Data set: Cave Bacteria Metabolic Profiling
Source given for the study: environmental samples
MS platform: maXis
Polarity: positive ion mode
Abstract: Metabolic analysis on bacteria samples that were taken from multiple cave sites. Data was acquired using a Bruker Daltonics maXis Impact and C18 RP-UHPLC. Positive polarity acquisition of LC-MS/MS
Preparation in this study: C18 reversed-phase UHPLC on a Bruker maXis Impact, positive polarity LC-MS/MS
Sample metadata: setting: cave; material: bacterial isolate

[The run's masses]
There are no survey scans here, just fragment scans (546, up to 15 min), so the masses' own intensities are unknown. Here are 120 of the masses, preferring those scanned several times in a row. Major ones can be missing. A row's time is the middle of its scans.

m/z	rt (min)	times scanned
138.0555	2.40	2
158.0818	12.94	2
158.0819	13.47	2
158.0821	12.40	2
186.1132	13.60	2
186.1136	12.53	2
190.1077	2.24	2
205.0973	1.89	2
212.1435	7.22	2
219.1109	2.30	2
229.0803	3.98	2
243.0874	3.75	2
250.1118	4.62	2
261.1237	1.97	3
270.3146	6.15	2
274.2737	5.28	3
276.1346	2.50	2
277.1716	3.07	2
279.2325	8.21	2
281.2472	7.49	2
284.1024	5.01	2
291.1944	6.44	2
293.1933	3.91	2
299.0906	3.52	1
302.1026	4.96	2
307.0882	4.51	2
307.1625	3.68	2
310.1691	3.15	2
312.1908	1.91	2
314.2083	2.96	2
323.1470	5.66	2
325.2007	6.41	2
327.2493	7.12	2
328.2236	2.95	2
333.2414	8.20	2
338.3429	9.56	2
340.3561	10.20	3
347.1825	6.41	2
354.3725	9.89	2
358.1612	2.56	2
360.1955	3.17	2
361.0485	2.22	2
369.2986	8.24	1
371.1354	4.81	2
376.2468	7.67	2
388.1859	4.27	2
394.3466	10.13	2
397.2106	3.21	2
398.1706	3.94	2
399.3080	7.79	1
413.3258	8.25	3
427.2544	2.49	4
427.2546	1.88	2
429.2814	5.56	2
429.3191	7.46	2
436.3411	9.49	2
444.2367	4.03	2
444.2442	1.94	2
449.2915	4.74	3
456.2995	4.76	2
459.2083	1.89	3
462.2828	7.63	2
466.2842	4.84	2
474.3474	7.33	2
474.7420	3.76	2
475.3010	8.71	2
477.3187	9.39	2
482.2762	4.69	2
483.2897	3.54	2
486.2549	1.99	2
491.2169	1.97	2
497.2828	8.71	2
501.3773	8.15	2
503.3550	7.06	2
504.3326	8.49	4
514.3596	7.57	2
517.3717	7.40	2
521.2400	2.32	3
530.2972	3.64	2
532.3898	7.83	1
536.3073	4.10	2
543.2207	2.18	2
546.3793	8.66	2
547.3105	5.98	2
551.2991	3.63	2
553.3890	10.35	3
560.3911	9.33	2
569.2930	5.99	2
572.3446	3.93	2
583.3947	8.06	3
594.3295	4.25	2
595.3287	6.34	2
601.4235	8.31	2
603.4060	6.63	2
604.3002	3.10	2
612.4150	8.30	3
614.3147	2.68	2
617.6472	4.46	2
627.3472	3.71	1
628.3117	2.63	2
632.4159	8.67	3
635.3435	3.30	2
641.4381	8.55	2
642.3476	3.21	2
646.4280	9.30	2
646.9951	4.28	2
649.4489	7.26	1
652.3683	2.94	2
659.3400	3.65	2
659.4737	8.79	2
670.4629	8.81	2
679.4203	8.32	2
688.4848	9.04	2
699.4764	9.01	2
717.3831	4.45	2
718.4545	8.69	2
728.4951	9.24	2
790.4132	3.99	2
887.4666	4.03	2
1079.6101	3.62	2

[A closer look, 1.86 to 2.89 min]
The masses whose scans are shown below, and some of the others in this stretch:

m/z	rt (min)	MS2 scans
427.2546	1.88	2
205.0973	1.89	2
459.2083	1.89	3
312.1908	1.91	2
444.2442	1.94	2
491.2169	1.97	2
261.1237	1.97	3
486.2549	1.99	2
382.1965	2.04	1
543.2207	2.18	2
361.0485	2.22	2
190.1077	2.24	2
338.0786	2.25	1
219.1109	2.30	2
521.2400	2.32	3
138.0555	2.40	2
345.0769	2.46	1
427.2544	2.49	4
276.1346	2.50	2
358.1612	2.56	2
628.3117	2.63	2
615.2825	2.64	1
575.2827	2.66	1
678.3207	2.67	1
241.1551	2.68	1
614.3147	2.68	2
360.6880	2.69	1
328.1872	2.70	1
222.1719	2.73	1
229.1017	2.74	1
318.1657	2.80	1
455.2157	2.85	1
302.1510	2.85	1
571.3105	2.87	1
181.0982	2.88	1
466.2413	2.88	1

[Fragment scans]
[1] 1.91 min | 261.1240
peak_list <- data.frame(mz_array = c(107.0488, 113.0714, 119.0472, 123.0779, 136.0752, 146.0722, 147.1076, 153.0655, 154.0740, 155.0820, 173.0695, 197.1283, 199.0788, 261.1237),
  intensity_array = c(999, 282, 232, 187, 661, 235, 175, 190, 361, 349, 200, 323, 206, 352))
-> [M+H]+ of C14H16N2O3; probably cyclo(tyrosyl-prolyl), O=C1NC(Cc2ccc(O)cc2)C(=O)N2CCCC12 or a near isomer. Confidence 0.79.
Peak assignments: 107.0488 C7H7O+ (C7H10N2O2 lost) | 113.0714 C5H9N2O+ (C9H8O2 lost) | 123.0779 C3H11N2O3+ (C11H6 lost) | 136.0752 C8H10NO+ (C6H7NO2 lost) | 153.0655 C7H9N2O2+ (C7H8O lost) | 155.0820 C7H11N2O2+ (C7H6O lost) | 173.0695 C10H9N2O+ (C4H8O2 lost) | 261.1237 C14H17N2O3+ precursor

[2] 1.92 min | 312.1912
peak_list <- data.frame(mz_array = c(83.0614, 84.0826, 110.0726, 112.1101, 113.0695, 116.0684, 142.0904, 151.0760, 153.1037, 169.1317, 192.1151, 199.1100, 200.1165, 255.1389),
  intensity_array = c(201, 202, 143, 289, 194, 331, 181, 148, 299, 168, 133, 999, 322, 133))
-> [M+H]+ of C15H25N3O4; a weak lead is Val-pro-pro, CC(C)C(N)C(=O)N1CCCC1C(=O)N1CCCC1C(=O)O or something close to it. A better scan would help confirm this. Confidence 0.50.
Peak assignments: 83.0614 C4H7N2+ | 84.0826 C5H10N+ | 113.0695 C5H9N2O+ (C10H17NO3 lost) | 151.0760 C9H11O2+ (C6H15N3O2 lost) | 153.1037 C8H13N2O+ (C7H13NO3 lost) | 169.1317 C9H17N2O+ (C6H9NO3 lost) | 200.1165 C12H14N3+

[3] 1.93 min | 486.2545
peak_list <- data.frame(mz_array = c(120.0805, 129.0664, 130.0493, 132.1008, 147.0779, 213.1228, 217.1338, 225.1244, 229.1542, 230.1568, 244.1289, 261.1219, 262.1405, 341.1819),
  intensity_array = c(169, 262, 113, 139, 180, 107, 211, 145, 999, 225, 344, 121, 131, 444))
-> Ion C21H36N5O8+, likely [M+H]+ of C21H35N5O8; structure open. A better scan would help confirm this. Confidence 0.92.
Peak assignments: 120.0805 C8H10N+ | 129.0664 C5H9N2O2+ | 130.0493 C5H8NO3+ | 147.0779 C5H11N2O3+ | 213.1228 C10H17N2O3+ | 217.1338 C13H17N2O+ | 225.1244 C11H17N2O3+ | 229.1542 C11H21N2O3+ | 244.1289 C10H18N3O4+ | 262.1405 C10H20N3O5+ | 341.1819 C15H25N4O5+ (C6H11NO3 lost)

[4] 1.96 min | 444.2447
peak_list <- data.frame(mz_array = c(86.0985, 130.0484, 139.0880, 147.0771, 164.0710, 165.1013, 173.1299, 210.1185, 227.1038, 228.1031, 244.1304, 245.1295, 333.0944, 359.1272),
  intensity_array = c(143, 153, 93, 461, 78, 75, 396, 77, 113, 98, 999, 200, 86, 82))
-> Ion C19H34N5O7+, likely [M+H]+ of C19H33N5O7; structure open. A better scan would help confirm this. Confidence 0.88.
Peak assignments: 139.0880 C7H11N2O+ | 147.0771 C5H11N2O3+ | 164.0710 C9H10NO2+ | 165.1013 C9H13N2O+ | 173.1299 C8H17N2O2+ | 210.1185 C5H16N5O4+ | 227.1038 C10H15N2O4+ | 228.1031 C14H14NO2+ | 244.1304 C10H18N3O4+

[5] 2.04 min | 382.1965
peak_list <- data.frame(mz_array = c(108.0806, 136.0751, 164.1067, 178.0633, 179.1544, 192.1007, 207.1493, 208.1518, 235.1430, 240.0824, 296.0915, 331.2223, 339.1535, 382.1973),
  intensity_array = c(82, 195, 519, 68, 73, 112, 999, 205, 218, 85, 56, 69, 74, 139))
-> Tentative composition C18H28N3O6+. Confidence 0.69.
Peak assignments: 108.0806 C7H10N+ | 136.0751 C8H10NO+ | 164.1067 C10H14NO+ | 179.1544 C11H19N2+ | 192.1007 C11H14NO2+ (C7H14N2O4 lost) | 207.1493 C12H19N2O+ (C6H9NO5 lost) | 235.1430 C13H19N2O2+ (C5H9NO4 lost) | 339.1535 C16H23N2O6+ (C2H5N lost) | 382.1973 C18H28N3O6+ precursor

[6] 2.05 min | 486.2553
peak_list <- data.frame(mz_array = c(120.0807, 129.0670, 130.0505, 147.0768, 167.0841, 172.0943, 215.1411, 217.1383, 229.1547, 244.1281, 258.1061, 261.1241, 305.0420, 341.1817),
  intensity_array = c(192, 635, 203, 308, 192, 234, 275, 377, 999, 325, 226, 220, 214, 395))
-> Ion C21H36N5O8+, likely [M+H]+ of C21H35N5O8; structure open. A better scan would help confirm this. Confidence 0.88.
Peak assignments: 120.0807 C8H10N+ | 129.0670 C5H9N2O2+ | 130.0505 C5H8NO3+ | 147.0768 C5H11N2O3+ | 167.0841 C13H11+ | 229.1547 C11H21N2O3+ | 261.1241 C14H17N2O3+ | 341.1817 C15H25N4O5+ (C6H11NO3 lost)

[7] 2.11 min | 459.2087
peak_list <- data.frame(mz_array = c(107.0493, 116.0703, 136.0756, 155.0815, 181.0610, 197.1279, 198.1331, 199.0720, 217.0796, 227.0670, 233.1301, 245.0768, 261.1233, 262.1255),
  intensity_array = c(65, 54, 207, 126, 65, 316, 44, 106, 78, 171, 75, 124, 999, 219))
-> Ion C19H31N4O9+, likely [M+H]+ of C19H30N4O9; structure open. A better scan would help confirm this. Confidence 0.90.
Peak assignments: 107.0493 C7H7O+ | 116.0703 C5H10NO2+ | 136.0756 C8H10NO+ | 155.0815 C7H11N2O2+ | 181.0610 C8H9N2O3+ | 197.1279 C10H17N2O2+ | 199.0720 C8H11N2O4+ | 227.0670 C9H11N2O5+ | 245.0768 C9H13N2O6+ | 261.1233 C14H17N2O3+ (C5H14N2O6 lost)
Possible structures for C19H30N4O9 [M+H]+ (probability): CC(C)C(NC(=O)C(CC(=O)O)NC(=O)C(N)CCC(=O)O)C(=O)N1CCCC1C(=O)O (in silico) (0.08) | CC(C)C(NC(=O)C(CCC(=O)O)NC(=O)C(N)CC(=O)O)C(=O)N1CCCC1C(=O)O (in silico) (0.04) | something else (0.88)

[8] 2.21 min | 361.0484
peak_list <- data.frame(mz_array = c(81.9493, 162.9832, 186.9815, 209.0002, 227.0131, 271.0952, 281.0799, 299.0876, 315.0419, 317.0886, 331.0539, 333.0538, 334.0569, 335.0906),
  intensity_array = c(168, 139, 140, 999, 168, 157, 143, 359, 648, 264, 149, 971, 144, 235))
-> Neutral losses: CO to 333.0538, CH2O2 to 315.0419, HPO3 to 281.0799. Formula candidates: C16H13N2O6S+, score 0.31.

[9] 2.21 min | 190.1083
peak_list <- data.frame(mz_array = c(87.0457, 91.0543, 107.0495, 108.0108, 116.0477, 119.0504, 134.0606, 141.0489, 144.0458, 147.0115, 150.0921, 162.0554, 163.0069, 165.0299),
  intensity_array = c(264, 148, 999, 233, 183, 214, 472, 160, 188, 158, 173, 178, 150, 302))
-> By mass alone: 87.0457 C4H7O2+.

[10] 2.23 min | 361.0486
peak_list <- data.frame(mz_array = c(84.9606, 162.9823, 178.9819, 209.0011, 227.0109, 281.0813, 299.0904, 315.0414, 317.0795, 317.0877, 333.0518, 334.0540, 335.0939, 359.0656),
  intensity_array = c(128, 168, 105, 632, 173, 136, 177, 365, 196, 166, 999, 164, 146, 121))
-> Neutral losses: CO to 333.0518, CH2O2 to 315.0414, HPO3 to 281.0813. Formula candidates: C16H13N2O6S+, score 0.31.

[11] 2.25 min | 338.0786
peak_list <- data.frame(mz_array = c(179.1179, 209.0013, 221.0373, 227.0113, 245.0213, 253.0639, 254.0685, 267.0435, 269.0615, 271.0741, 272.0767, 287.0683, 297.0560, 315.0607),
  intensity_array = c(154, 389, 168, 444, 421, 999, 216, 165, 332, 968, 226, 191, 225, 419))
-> Unknown.

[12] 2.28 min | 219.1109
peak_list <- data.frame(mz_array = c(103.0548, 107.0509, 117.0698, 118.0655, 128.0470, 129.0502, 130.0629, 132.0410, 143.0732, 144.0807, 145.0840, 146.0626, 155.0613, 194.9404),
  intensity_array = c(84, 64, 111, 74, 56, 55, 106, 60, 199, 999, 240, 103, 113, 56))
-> Ion C12H15N2O2+, likely [M+H]+ of C12H14N2O2; structure open. Confidence 0.76.
Peak assignments: 103.0548 C8H7+ (C4H8N2O2 lost) | 107.0509 C7H7O+ (C5H8N2O lost) | 117.0698 C9H9+ (C3H6N2O2 lost) | 118.0655 C8H8N+ (C4H7NO2 lost) | 144.0807 C10H10N+ (C2H5NO2 lost) | 155.0613 C10H7N2+

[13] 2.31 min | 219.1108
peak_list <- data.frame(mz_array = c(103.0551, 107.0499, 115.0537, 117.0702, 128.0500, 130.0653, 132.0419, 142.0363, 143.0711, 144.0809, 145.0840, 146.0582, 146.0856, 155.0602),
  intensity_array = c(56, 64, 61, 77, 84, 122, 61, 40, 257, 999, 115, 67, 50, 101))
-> Ion C12H15N2O2+, likely [M+H]+ of C12H14N2O2; structure open. Confidence 0.83.
Peak assignments: 103.0551 C8H7+ (C4H8N2O2 lost) | 107.0499 C7H7O+ (C5H8N2O lost) | 115.0537 C9H7+ (C3H8N2O2 lost) | 117.0702 C9H9+ (C3H6N2O2 lost) | 128.0500 C9H6N+ (C3H9NO2 lost) | 130.0653 C9H8N+ (C3H7NO2 lost) | 144.0809 C10H10N+ (C2H5NO2 lost) | 155.0602 C10H7N2+
Possible structures for C12H14N2O2 [M+H]+ (probability): COC(=O)NCCc1c[nH]c2ccccc12 (0.15) | 2-hydroxy-N-[2-(1H-indol-3-yl)ethyl]acetamide, O=C(CO)NCCc1c[nH]c2ccccc12 (in silico) (0.03) | something else (0.82)

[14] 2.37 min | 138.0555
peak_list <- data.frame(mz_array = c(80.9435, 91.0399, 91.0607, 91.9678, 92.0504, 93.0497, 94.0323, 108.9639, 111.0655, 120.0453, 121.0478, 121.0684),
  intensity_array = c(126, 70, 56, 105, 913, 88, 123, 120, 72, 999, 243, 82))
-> Neutral losses: H2O to 120.0453, CH2O2 to 92.0504. Formula candidates: C7H8NO2+, score 0.97. The first would be C7H7NO2 as [M+H]+. Under C7H8NO2+: assigned product ions: 120.0453 C7H6NO+, 92.0504 C6H6N+.

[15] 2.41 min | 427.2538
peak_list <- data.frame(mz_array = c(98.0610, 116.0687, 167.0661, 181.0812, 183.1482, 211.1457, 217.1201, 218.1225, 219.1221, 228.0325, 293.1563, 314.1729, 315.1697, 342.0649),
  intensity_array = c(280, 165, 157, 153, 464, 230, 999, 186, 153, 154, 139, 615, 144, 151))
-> Ion C20H35N4O6+, likely [M+H]+ of C20H34N4O6; structure open. A better scan would help confirm this. Confidence 0.92.
Peak assignments: 98.0610 C5H8NO+ | 167.0661 C4H11N2O5+ | 181.0812 C5H13N2O5+ | 183.1482 C10H19N2O+ | 211.1457 C11H19N2O2+

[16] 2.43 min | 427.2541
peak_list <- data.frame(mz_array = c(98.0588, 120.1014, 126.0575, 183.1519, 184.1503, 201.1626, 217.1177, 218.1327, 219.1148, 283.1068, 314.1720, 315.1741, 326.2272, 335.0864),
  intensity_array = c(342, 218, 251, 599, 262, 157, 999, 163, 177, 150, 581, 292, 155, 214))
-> Ion C20H35N4O6+, likely [M+H]+ of C20H34N4O6; structure open. A better scan would help confirm this. Confidence 0.91.
Peak assignments: 120.1014 C5H14NO2+ | 201.1626 C15H21+ | 217.1177 C9H17N2O4+ | 283.1068 C11H15N4O5+ (C9H20O lost) | 315.1741 C18H23N2O3+

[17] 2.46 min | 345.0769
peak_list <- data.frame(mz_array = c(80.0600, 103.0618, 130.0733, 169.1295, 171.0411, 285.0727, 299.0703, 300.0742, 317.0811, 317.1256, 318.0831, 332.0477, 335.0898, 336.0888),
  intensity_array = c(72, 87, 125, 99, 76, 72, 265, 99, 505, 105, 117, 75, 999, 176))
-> Neutral losses: CO to 317.0811, CH2O2 to 299.0703.

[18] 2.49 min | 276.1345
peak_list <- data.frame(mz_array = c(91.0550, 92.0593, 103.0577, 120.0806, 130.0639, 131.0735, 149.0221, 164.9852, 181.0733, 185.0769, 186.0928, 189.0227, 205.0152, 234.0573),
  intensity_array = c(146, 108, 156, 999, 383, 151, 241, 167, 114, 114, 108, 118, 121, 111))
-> [M+H]+ of C14H17N3O3; a weak lead is Alanyl-tryptophan, CC(N)C(=O)NC(Cc1c[nH]c2ccccc12)C(=O)O or something close to it. A better scan would help confirm this. Confidence 0.62.
Peak assignments: 91.0550 C7H7+ (C7H11N3O3 lost) | 120.0806 C8H10N+ (C6H8N2O3 lost) | 130.0639 C9H8N+ (C5H10N2O3 lost) | 186.0928 C12H12NO+ (C2H6N2O2 lost)

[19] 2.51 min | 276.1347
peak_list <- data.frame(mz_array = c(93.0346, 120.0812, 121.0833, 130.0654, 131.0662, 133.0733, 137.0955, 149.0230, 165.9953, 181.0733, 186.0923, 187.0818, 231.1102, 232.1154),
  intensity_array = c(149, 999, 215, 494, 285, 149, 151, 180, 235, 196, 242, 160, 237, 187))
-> [M+H]+ of C14H17N3O3; a weak lead is Alanyl-tryptophan, CC(N)C(=O)NC(Cc1c[nH]c2ccccc12)C(=O)O or something close to it. Confidence 0.61. Class: Carboxylic acids and derivatives. A better scan would help confirm this.
Peak assignments: 93.0346 C6H5O+ (C8H13N3O2 lost) | 120.0812 C8H10N+ (C6H8N2O3 lost) | 130.0654 C9H8N+ (C5H10N2O3 lost) | 137.0955 C9H13O+ (C5H5N3O2 lost) | 149.0230 C8H5O3+ (C6H13N3 lost) | 186.0923 C12H12NO+ (C2H6N2O2 lost) | 231.1102 C13H15N2O2+ (CH3NO lost)

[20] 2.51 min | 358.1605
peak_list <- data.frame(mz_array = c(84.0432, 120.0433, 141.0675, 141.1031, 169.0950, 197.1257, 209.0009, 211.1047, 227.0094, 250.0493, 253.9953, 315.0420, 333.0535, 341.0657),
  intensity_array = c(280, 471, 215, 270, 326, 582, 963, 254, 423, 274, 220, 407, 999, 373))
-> The ion is C15H24N3O7+. A better scan would help confirm this. Much of the strong signal is not assigned to this ion.

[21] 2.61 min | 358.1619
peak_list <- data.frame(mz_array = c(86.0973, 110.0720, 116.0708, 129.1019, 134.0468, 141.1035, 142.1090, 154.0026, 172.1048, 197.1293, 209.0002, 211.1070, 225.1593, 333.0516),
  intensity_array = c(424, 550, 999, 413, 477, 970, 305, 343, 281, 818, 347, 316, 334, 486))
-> Tentative composition C15H24N3O7+. A better scan would help confirm this. Confidence 0.74.
Peak assignments: 86.0973 C5H12N+ | 110.0720 C5H8N3+ | 116.0708 C5H10NO2+ | 129.1019 C6H13N2O+ | 141.1035 C7H13N2O+ | 197.1293 C10H17N2O2+ (C5H7NO5 lost) | 211.1070 C10H15N2O3+ (C5H9NO4 lost) | 225.1593 C12H21N2O2+ (C3H3NO5 lost)

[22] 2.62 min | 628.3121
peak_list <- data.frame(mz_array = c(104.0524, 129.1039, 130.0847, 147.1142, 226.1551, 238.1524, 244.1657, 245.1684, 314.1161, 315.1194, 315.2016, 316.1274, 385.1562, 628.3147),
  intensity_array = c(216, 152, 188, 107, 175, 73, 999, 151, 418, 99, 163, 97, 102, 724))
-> Ion C27H46N7O8S+, likely [M+H]+ of C27H45N7O8S; structure open. A better scan would help confirm this. Confidence 0.87.
Peak assignments: 104.0524 C4H10NS+ | 129.1039 C6H13N2O+ | 147.1142 C6H15N2O2+ | 226.1551 C11H20N3O2+ | 244.1657 C11H22N3O3+ | 628.3147 C27H46N7O8S+ precursor
Possible structures for C27H45N7O8S [M+H]+ (probability): CSCCC(NC(=O)C(C)NC(=O)C1CCC(=O)N1)C(=O)NC(C)C(=O)N1CCCC1C(=O)NC(CCCCN)C(=O)O (in silico) (0.16) | something else (0.84)

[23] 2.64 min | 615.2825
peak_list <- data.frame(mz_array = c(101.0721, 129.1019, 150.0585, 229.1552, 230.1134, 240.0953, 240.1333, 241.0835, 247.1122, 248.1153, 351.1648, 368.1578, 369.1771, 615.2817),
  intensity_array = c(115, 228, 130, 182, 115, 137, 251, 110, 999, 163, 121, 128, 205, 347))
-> Ion C26H43N6O9S+, likely [M+H]+ of C26H42N6O9S; structure open. A better scan would help confirm this. Confidence 0.89.
Peak assignments: 101.0721 C4H9N2O+ | 129.1019 C6H13N2O+ | 150.0585 C5H12NO2S+ | 229.1552 C11H21N2O3+ | 230.1134 C9H16N3O4+ | 240.1333 C11H18N3O3+ | 615.2817 C26H43N6O9S+ precursor
Possible structures for C26H42N6O9S [M+H]+ (probability): CSCCC(NC(=O)C1CCCN1C(=O)C(CCC(=O)O)NC(=O)C(CCCCN)NC(=O)C1CCC(=O)N1)C(=O)O (in silico) (0.19) | something else (0.81)

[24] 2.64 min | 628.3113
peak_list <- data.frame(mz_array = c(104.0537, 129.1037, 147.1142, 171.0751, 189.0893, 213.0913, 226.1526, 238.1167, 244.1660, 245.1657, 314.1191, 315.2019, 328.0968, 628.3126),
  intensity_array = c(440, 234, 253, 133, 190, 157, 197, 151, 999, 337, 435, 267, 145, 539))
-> Ion C27H46N7O8S+, likely [M+H]+ of C27H45N7O8S; structure open. A better scan would help confirm this. Confidence 0.82.
Peak assignments: 104.0537 C4H10NS+ | 129.1037 C6H13N2O+ | 147.1142 C6H15N2O2+ | 244.1660 C11H22N3O3+ | 628.3126 C27H46N7O8S+ precursor
Possible structures for C27H45N7O8S [M+H]+ (probability): CSCCC(NC(=O)C(C)NC(=O)C1CCC(=O)N1)C(=O)NC(C)C(=O)N1CCCC1C(=O)NC(CCCCN)C(=O)O (in silico) (0.16) | something else (0.84)

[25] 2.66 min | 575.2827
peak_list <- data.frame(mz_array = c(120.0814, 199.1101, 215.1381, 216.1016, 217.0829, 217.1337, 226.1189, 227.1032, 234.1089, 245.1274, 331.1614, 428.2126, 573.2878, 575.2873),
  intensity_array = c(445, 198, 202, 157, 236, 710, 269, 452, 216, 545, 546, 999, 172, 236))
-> [M+H]+ of C27H38N6O8; probably NC(=O)CCC(NC(=O)C1CCCN1C(=O)C1CCCN1C(=O)C(N)Cc1ccccc1)C(=O)NC(CO)C(=O)O or a near isomer. Confidence 0.72.
Peak assignments: 120.0814 C8H10N+ | 215.1381 C10H19N2O3+ | 216.1016 C13H14NO2+ | 217.1337 C13H17N2O+ | 226.1189 C10H16N3O3+ | 234.1089 C8H16N3O5+ | 575.2873 C27H39N6O8+ precursor

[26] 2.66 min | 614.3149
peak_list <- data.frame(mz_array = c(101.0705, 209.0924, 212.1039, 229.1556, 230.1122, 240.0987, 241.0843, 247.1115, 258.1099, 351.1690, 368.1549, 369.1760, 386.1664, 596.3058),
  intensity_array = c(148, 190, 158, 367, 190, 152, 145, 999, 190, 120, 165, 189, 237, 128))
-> Ion C26H44N7O10+, likely [M+H]+ of C26H43N7O10; structure open. Confidence 0.81.
Peak assignments: 101.0705 C4H9N2O+ | 209.0924 C10H13N2O3+ | 212.1039 C9H14N3O3+ | 229.1556 C11H21N2O3+ | 247.1115 C18H15O+ | 596.3058 C26H42N7O9+ (H2O lost)

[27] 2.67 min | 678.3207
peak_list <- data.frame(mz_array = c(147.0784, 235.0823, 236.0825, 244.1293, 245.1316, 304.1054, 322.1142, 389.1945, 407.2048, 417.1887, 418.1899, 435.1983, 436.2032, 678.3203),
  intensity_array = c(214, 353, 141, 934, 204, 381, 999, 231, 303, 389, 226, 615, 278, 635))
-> Tentative composition C29H44N9O10+. Confidence 0.61.

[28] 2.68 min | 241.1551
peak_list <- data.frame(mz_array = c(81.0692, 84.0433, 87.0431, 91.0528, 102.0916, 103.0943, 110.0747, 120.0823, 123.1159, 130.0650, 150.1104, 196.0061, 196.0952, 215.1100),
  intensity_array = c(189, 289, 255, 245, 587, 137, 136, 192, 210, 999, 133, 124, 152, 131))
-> By mass alone: 87.0431 C4H7O2+. Formula candidates: C12H21N2O3+, score 0.46.

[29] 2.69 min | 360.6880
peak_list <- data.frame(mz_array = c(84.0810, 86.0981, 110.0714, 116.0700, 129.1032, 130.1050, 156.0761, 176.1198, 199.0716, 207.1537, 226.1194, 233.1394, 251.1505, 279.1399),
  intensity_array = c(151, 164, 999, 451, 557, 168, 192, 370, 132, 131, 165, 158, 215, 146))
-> By mass alone: 116.0700 C5H10NO2+, 86.0981 C5H12N+, 84.0810 C5H10N+.

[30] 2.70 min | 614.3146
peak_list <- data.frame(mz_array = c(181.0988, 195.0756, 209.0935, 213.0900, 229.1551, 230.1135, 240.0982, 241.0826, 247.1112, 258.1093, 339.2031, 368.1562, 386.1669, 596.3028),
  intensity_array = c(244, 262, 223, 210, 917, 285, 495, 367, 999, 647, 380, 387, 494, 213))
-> Ion C26H44N7O10+, likely [M+H]+ of C26H43N7O10; structure open. Confidence 0.82.
Peak assignments: 181.0988 C9H13N2O2+ | 195.0756 C9H11N2O3+ | 209.0935 C10H13N2O3+ | 229.1551 C11H21N2O3+ | 247.1112 C18H15O+ | 596.3028 C26H42N7O9+ (H2O lost)

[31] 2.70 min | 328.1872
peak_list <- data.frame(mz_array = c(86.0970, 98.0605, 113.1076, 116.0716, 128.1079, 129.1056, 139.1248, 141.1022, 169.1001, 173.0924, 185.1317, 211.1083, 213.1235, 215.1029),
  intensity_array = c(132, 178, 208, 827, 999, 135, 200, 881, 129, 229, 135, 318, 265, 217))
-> Ion C15H26N3O5+, likely [M+H]+ of C15H25N3O5; structure open. Confidence 0.76.
Peak assignments: 86.0970 C5H12N+ | 98.0605 C5H8NO+ | 113.1076 C6H13N2+ | 116.0716 C5H10NO2+ | 128.1079 C7H14NO+ | 139.1248 C8H15N2+ (C7H11NO5 lost) | 141.1022 C7H13N2O+ (C8H13NO4 lost) | 169.1001 C13H13+ | 173.0924 C7H13N2O3+ (C8H13NO2 lost) | 185.1317 C14H17+ | 211.1083 C10H15N2O3+ (C5H11NO2 lost) | 213.1235 C10H17N2O3+ (C5H9NO2 lost) | 215.1029 C9H15N2O4+ (C6H11NO lost)

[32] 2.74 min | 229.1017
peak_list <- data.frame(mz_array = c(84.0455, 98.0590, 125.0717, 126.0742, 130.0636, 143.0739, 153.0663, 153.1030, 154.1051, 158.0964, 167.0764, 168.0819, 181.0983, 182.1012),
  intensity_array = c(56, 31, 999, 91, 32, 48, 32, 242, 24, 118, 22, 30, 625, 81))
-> [M+H]+ of C10H16N2O2S; a weak lead is cyclo(methionylpropyl), CSCCC1NC(=O)C2CCCN2C1=O or something close to it. Confidence 0.56.
Peak assignments: 84.0455 C4H6NO+ (C6H11NOS lost) | 125.0717 C6H9N2O+ (C4H8OS lost) | 153.1030 C8H13N2O+ (C2H4OS lost) | 181.0983 C9H13N2O2+ (CH4S lost)

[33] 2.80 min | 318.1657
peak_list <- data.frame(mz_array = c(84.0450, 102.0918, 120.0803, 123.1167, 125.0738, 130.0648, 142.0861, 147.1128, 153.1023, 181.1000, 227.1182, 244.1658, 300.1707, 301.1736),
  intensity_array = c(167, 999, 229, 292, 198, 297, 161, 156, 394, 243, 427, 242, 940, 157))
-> Neutral losses: C2H2O3 to 244.1658. By mass alone: 84.0450 C4H6NO+.

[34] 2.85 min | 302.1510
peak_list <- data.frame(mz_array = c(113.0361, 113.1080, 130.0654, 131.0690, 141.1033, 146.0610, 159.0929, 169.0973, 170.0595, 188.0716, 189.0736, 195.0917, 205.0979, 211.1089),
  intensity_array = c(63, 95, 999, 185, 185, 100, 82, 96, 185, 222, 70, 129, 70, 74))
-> Tentative composition C16H20N3O3+. A better scan would help confirm this. Confidence 0.68.
Peak assignments: 113.0361 C4H5N2O2+ (C12H15NO lost) | 113.1080 C6H13N2+ (C10H7NO3 lost) | 130.0654 C9H8N+ (C7H12N2O3 lost) | 141.1033 C7H13N2O+ (C9H7NO2 lost) | 146.0610 C9H8NO+ (C7H12N2O2 lost) | 159.0929 C10H11N2+ (C6H9NO3 lost) | 169.0973 C8H13N2O2+ (C8H7NO lost) | 170.0595 C11H8NO+ (C5H12N2O2 lost) | 188.0716 C11H10NO2+ (C5H10N2O lost) | 195.0917 C13H11N2+ (C3H9NO3 lost) | 205.0979 C11H13N2O2+ (C5H7NO lost) | 211.1089 C10H15N2O3+ (C6H5N lost)
Possible structures for C16H19N3O3 [M+H]+ (probability): prolyltryptophan, O=C(O)C(Cc1c[nH]c2ccccc12)NC(=O)C1CCCN1 (0.24) | something else (0.76)

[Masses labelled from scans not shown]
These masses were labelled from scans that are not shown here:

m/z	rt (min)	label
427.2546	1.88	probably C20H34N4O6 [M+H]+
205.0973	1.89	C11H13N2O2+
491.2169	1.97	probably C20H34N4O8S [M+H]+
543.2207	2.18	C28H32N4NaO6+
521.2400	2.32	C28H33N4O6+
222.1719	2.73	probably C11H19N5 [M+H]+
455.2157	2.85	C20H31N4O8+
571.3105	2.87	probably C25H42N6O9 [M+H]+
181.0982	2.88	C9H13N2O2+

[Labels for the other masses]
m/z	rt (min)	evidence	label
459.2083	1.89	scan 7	probably C19H30N4O9 [M+H]+
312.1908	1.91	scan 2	tentatively Val-pro-pro or an isomer, C15H25N3O4 [M+H]+
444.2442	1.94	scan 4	probably C19H33N5O7 [M+H]+
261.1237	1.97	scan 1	likely cyclo(tyrosyl-prolyl) or an isomer, C14H16N2O3 [M+H]+
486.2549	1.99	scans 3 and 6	probably C21H35N5O8 [M+H]+
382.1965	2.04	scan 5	tentatively C18H28N3O6+
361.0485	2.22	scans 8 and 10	not assigned
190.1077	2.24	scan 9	not assigned
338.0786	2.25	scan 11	not assigned
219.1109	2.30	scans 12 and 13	probably C12H14N2O2 [M+H]+
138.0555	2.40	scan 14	not assigned
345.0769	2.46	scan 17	not assigned
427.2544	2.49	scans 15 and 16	probably C20H34N4O6 [M+H]+
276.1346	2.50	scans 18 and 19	tentatively Alanyl-tryptophan or an isomer, C14H17N3O3 [M+H]+
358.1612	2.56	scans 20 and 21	probably C15H24N3O7+ (the spectrum may be mixed)
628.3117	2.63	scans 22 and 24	probably C27H45N7O8S [M+H]+
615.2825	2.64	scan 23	probably C26H42N6O9S [M+H]+
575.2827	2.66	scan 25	likely NC(=O)CCC(NC(=O)C1CCCN1C(=O)C1CCCN1C(=O)C(N)Cc1ccccc1)C(=O)NC(CO)C(=O)O or an isomer, C27H38N6O8 [M+H]+
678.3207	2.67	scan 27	tentatively C29H44N9O10+
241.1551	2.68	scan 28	not assigned
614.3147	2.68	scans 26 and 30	probably C26H43N7O10 [M+H]+
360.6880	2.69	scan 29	not assigned
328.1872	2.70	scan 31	probably C15H25N3O5 [M+H]+
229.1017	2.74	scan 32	tentatively cyclo(methionylpropyl) or an isomer, C10H16N2O2S [M+H]+
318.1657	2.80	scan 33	not assigned
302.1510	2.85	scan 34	tentatively C16H20N3O3+
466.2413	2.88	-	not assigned